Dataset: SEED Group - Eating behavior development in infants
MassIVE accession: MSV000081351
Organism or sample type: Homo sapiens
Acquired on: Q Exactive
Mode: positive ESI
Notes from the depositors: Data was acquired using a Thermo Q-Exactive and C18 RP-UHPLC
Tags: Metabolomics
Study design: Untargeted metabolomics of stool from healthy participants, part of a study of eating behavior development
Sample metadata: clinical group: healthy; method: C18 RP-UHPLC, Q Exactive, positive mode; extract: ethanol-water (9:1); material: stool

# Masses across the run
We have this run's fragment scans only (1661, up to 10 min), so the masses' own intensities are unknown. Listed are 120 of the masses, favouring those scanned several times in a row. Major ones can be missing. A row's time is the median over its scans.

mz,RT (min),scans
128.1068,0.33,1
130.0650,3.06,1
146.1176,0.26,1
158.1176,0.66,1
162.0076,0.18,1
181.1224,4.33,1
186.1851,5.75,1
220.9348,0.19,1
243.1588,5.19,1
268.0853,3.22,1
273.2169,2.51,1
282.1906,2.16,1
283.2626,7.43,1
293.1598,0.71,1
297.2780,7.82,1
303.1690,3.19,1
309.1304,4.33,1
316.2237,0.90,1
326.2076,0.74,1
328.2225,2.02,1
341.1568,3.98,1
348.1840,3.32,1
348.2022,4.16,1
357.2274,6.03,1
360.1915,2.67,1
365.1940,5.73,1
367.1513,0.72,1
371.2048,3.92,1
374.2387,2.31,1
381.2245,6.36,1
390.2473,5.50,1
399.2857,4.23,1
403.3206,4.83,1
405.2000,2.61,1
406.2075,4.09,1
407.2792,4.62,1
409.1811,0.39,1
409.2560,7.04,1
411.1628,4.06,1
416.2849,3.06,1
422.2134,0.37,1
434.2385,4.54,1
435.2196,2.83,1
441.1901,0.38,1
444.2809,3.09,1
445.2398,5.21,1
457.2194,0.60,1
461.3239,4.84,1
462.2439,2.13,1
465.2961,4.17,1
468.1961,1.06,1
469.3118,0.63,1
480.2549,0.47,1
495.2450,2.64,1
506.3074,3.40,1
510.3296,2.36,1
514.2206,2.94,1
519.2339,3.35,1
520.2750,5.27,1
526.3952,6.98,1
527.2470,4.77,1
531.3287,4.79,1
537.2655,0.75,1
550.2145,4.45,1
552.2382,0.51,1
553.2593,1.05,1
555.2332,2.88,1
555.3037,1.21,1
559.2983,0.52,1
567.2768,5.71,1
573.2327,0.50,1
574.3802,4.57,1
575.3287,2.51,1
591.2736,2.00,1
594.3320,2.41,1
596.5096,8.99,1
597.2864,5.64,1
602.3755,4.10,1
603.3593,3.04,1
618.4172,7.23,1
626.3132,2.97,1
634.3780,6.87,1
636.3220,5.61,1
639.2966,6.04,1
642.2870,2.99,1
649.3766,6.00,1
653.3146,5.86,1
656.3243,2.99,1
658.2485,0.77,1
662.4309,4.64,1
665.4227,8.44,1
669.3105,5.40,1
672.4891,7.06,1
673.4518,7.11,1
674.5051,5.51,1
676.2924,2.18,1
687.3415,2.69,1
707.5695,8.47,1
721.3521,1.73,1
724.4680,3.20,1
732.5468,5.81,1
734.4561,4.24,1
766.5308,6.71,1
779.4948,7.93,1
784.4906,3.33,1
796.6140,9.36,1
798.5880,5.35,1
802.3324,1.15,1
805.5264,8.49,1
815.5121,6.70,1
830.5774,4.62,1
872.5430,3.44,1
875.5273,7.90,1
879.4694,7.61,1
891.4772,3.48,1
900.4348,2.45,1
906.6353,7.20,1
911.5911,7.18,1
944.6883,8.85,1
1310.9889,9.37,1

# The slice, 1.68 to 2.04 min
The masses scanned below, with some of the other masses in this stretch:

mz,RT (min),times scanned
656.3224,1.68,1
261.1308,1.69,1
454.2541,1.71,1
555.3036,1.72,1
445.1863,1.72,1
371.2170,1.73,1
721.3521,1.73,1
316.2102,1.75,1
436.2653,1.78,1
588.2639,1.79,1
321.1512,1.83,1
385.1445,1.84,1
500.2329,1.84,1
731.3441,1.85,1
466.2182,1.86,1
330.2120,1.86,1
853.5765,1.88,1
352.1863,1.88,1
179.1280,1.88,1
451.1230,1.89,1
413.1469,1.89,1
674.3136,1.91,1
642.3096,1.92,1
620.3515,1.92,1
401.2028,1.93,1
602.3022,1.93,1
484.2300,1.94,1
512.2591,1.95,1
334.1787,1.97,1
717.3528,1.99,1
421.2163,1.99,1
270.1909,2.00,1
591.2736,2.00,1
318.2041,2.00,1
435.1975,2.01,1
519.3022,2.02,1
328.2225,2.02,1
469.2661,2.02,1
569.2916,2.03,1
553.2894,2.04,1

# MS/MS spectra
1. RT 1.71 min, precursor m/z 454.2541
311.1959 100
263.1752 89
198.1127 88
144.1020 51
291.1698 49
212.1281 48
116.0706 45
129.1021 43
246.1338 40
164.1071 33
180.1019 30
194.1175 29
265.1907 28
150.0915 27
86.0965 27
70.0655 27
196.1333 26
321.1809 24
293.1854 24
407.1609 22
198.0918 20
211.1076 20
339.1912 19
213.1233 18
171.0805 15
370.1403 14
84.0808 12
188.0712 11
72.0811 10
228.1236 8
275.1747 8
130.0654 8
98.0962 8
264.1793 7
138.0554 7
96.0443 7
Fragments with one fitting formula: 150.0915 C9H12NO+, 116.0706 C5H10NO2+, 86.0965 C5H12N+, 84.0808 C5H10N+, 70.0655 C4H8N+. Possible markers: 86.0965 (leucine or isoleucine immonium), 70.0655 (proline immonium). Tentative formulas, best first: C22H36N3O7+, score 0.56. The first would be C22H35N3O7 as [M+H]+. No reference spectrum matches.

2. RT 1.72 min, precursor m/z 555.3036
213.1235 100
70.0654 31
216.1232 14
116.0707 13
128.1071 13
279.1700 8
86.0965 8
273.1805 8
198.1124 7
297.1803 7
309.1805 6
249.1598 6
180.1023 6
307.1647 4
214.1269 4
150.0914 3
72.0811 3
Best ion formula, uncertain: C26H43N4O9+.

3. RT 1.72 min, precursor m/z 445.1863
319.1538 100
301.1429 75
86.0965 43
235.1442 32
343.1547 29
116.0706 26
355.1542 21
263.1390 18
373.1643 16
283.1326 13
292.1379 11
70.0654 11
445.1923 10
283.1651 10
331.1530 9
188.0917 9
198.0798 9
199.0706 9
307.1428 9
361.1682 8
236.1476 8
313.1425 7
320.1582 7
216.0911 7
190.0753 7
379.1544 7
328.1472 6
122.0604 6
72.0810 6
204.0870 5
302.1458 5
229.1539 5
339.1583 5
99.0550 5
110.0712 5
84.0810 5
Mass differences fit C6H10O5 to 283.1326. Fragments with one fitting formula: 122.0604 C7H8NO+, 116.0706 C5H10NO2+, 86.0965 C5H12N+, 72.0810 C4H10N+, 70.0654 C4H8N+. Possible markers: 86.0965 (leucine or isoleucine immonium). Tentative formulas, best first: C25H25N4O4+, score 0.26. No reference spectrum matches.

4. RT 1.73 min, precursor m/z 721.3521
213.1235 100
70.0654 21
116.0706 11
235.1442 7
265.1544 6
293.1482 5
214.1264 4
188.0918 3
Fragments with one fitting formula: 116.0706 C5H10NO2+, 70.0654 C4H8N+. Possible markers: 70.0654 (proline immonium). Formula: undetermined. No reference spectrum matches.

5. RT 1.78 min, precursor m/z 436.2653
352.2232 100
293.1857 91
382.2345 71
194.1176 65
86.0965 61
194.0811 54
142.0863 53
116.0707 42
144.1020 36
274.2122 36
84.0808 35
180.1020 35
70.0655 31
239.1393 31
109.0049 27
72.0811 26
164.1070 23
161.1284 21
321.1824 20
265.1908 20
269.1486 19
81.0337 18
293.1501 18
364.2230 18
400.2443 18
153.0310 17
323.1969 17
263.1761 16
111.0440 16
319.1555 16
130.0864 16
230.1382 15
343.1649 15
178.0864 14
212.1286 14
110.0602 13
Mass differences fit 2 H2O to 400.2443, 3 H2O to 382.2345, C6H10O5 to 274.2122. Fragments with one fitting formula: 144.1020 C7H14NO2+, 116.0707 C5H10NO2+, 86.0965 C5H12N+, 84.0808 C5H10N+, 70.0655 C4H8N+. Possible markers: 86.0965 (leucine or isoleucine immonium), 84.0808 (lysine or pipecolate immonium), 70.0655 (proline immonium). Tentative formulas, best first: C19H38N3O8+, score 0.13. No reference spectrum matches.

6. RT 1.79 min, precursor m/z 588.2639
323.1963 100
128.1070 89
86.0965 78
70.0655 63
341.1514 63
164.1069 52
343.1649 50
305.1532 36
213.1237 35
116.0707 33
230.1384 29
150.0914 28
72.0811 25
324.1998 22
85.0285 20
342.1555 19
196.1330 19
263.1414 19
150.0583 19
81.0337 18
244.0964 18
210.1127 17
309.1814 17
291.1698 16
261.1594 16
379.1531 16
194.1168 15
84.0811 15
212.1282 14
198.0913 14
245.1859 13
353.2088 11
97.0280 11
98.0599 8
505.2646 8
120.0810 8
Fragments with one fitting formula: 150.0914 C9H12NO+, 116.0707 C5H10NO2+, 86.0965 C5H12N+, 72.0811 C4H10N+, 70.0655 C4H8N+. Possible markers: 86.0965 (leucine or isoleucine immonium), 70.0655 (proline immonium). Formula: undetermined. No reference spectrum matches.

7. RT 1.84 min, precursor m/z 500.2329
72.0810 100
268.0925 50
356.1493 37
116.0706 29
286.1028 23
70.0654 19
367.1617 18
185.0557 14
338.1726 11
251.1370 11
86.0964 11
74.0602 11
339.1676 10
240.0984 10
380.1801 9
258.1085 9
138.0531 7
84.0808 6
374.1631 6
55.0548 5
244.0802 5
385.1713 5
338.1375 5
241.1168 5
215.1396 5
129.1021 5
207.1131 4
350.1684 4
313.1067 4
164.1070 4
Best ion formula, uncertain: C21H34N5O9+.

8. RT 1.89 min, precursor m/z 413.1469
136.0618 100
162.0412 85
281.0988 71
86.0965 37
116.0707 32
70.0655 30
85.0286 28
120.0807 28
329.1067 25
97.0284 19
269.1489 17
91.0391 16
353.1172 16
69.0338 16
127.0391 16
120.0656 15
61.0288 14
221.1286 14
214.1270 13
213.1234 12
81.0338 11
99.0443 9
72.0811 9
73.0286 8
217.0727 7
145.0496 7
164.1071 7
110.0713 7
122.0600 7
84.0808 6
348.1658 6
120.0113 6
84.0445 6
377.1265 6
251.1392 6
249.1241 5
Fragments with one fitting formula: 120.0807 C8H10N+, 116.0707 C5H10NO2+, 86.0965 C5H12N+, 85.0286 C4H5O2+, 70.0655 C4H8N+. Possible markers: 120.0807 (phenylalanine immonium), 86.0965 (leucine or isoleucine immonium), 70.0655 (proline immonium). Formula: undetermined. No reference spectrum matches.

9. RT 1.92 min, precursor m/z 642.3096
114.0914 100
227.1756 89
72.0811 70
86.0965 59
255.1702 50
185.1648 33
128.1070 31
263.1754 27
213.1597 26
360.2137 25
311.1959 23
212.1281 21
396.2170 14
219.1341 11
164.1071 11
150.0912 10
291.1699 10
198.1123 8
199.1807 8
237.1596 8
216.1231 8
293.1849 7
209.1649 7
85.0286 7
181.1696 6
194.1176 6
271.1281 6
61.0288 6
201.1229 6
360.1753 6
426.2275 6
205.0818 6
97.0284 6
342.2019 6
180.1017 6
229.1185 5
Fragments with one fitting formula: 86.0965 C5H12N+, 85.0286 C4H5O2+, 72.0811 C4H10N+, 61.0288 C2H5O2+. Possible markers: 86.0965 (leucine or isoleucine immonium). Formula: undetermined. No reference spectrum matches.

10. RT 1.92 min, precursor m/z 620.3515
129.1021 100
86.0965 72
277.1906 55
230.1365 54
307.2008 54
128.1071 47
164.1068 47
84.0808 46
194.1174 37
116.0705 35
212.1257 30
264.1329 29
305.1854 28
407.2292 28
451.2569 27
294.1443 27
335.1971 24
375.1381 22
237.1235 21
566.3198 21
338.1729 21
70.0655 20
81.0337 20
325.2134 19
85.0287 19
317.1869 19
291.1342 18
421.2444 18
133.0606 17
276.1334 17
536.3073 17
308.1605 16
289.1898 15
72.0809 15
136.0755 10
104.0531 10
Mass differences fit 3 H2O to 566.3198. Fragments with one fitting formula: 128.1071 C7H14NO+, 116.0705 C5H10NO2+, 86.0965 C5H12N+, 84.0808 C5H10N+, 70.0655 C4H8N+. Possible markers: 86.0965 (leucine or isoleucine immonium), 84.0808 (lysine or pipecolate immonium), 70.0655 (proline immonium). Formula: undetermined. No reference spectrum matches.

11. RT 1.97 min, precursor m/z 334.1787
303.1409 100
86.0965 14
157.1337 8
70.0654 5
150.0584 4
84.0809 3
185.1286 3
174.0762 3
Best ion formula, uncertain: C14H28N3O4S+. This spectrum alone may not be enough to confirm it. Much of the strong signal is not assigned to this ion.

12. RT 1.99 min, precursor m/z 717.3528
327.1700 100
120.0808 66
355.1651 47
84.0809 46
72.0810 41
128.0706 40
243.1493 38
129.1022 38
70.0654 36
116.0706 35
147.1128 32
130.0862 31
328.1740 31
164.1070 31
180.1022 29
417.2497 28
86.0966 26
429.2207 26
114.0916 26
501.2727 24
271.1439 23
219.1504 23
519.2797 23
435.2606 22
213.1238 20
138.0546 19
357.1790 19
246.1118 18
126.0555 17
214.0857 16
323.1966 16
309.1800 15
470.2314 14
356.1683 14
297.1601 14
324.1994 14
Fragments with one fitting formula: 120.0808 C8H10N+, 116.0706 C5H10NO2+, 84.0809 C5H10N+, 72.0810 C4H10N+, 70.0654 C4H8N+. Possible markers: 120.0808 (phenylalanine immonium), 84.0809 (lysine or pipecolate immonium), 70.0654 (proline immonium). Formula: undetermined. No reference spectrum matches.

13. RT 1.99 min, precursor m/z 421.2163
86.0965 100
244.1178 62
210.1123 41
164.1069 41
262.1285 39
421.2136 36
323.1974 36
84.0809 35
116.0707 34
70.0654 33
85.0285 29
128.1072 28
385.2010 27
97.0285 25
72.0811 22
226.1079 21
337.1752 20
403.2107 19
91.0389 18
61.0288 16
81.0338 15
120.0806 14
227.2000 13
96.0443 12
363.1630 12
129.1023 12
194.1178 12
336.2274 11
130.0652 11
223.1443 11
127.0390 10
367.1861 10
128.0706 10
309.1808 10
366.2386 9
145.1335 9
Mass differences fit 3 H2O to 367.1861. Ion C18H33N2O9+, likely [M+H]+ of C18H32N2O9; structure open.

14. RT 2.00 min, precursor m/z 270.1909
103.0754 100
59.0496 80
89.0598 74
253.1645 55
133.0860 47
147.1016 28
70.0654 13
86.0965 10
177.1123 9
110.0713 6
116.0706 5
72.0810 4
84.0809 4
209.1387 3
Mass differences fit NH3 to 253.1645. [M+NH4]+ of C11H24O6, probably 2,5,8,11,14-Pentaoxahexadecan-16-ol, COCCOCCOCCOCCOCCO.
Candidates for C11H24O6 [M+NH4]+, with the chance of each:
2,5,8,11,14-Pentaoxahexadecan-16-ol, COCCOCCOCCOCCOCCO 0.90
something else 0.10

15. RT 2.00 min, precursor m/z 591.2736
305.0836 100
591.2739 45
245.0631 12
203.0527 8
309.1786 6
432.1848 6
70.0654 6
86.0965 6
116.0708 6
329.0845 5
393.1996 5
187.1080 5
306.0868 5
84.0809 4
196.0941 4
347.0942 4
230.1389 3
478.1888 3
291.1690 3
Best ion formula, uncertain: C24H44N2NaO13+.

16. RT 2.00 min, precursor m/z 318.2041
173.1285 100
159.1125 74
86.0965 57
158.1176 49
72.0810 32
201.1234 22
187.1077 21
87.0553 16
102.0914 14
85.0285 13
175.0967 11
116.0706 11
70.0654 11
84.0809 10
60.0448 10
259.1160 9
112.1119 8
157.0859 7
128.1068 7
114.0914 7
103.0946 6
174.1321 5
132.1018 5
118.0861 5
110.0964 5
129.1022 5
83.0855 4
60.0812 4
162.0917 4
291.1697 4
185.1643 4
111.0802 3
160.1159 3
Ion C14H28N3O5+, likely [M+H]+ of C14H27N3O5; structure open. Class: Carboxylic acids and derivatives.
Candidates for C14H27N3O5 [M+H]+, with the chance of each:
Ser-Val-Ile, CCC(C)C(NC(=O)C(NC(=O)C(N)CO)C(C)C)C(=O)O 0.20
Ser-Val-Leu, CC(C)CC(NC(=O)C(NC(=O)C(N)CO)C(C)C)C(=O)O 0.15
Ser-Leu-Val, CC(C)CC(NC(=O)C(N)CO)C(=O)NC(C(=O)O)C(C)C 0.07
something else 0.58

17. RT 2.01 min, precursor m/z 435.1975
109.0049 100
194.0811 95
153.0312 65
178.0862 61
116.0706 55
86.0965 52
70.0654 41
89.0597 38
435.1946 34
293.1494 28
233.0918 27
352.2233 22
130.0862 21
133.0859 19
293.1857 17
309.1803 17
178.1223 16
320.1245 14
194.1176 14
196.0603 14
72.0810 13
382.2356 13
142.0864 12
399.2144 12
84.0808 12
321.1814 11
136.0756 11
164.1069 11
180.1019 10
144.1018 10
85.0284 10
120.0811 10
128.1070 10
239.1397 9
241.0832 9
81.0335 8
Fragments with one fitting formula: 116.0706 C5H10NO2+, 89.0597 C4H9O2+, 86.0965 C5H12N+, 72.0810 C4H10N+, 70.0654 C4H8N+. Possible markers: 89.0597 (polyethylene glycol unit), 86.0965 (leucine or isoleucine immonium), 70.0654 (proline immonium). Formula: undetermined. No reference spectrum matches.

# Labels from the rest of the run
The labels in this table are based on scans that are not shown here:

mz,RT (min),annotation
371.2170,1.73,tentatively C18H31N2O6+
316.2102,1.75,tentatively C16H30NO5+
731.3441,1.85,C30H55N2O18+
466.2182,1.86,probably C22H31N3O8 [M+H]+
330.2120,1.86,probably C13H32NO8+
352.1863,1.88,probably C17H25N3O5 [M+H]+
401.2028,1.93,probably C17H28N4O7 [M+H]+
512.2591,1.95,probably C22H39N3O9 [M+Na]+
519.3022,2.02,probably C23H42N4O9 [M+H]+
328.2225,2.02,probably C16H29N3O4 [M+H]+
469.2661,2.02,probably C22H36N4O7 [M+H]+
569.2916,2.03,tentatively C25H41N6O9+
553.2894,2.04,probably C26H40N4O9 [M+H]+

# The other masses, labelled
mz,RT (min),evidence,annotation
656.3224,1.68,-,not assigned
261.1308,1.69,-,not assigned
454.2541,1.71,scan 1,not assigned
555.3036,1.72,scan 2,tentatively C26H43N4O9+
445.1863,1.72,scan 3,not assigned
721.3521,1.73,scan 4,not assigned
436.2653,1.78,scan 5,not assigned
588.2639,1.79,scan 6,not assigned
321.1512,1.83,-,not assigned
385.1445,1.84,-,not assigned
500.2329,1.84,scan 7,tentatively C21H34N5O9+
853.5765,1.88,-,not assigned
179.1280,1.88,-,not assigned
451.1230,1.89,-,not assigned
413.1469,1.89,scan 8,not assigned
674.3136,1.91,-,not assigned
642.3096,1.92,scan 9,not assigned
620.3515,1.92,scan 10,not assigned
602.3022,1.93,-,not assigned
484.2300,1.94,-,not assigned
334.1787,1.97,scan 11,tentatively C14H28N3O4S+ (the spectrum may be mixed)
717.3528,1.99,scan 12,not assigned
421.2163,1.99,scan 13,probably C18H32N2O9 [M+H]+
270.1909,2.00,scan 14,"likely 2,5,8,11,14-Pentaoxahexadecan-16-ol, C11H24O6 [M+NH4]+, usually a lab contaminant"
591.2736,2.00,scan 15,tentatively C24H44N2NaO13+
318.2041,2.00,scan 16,probably C14H27N3O5 [M+H]+
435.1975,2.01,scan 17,not assigned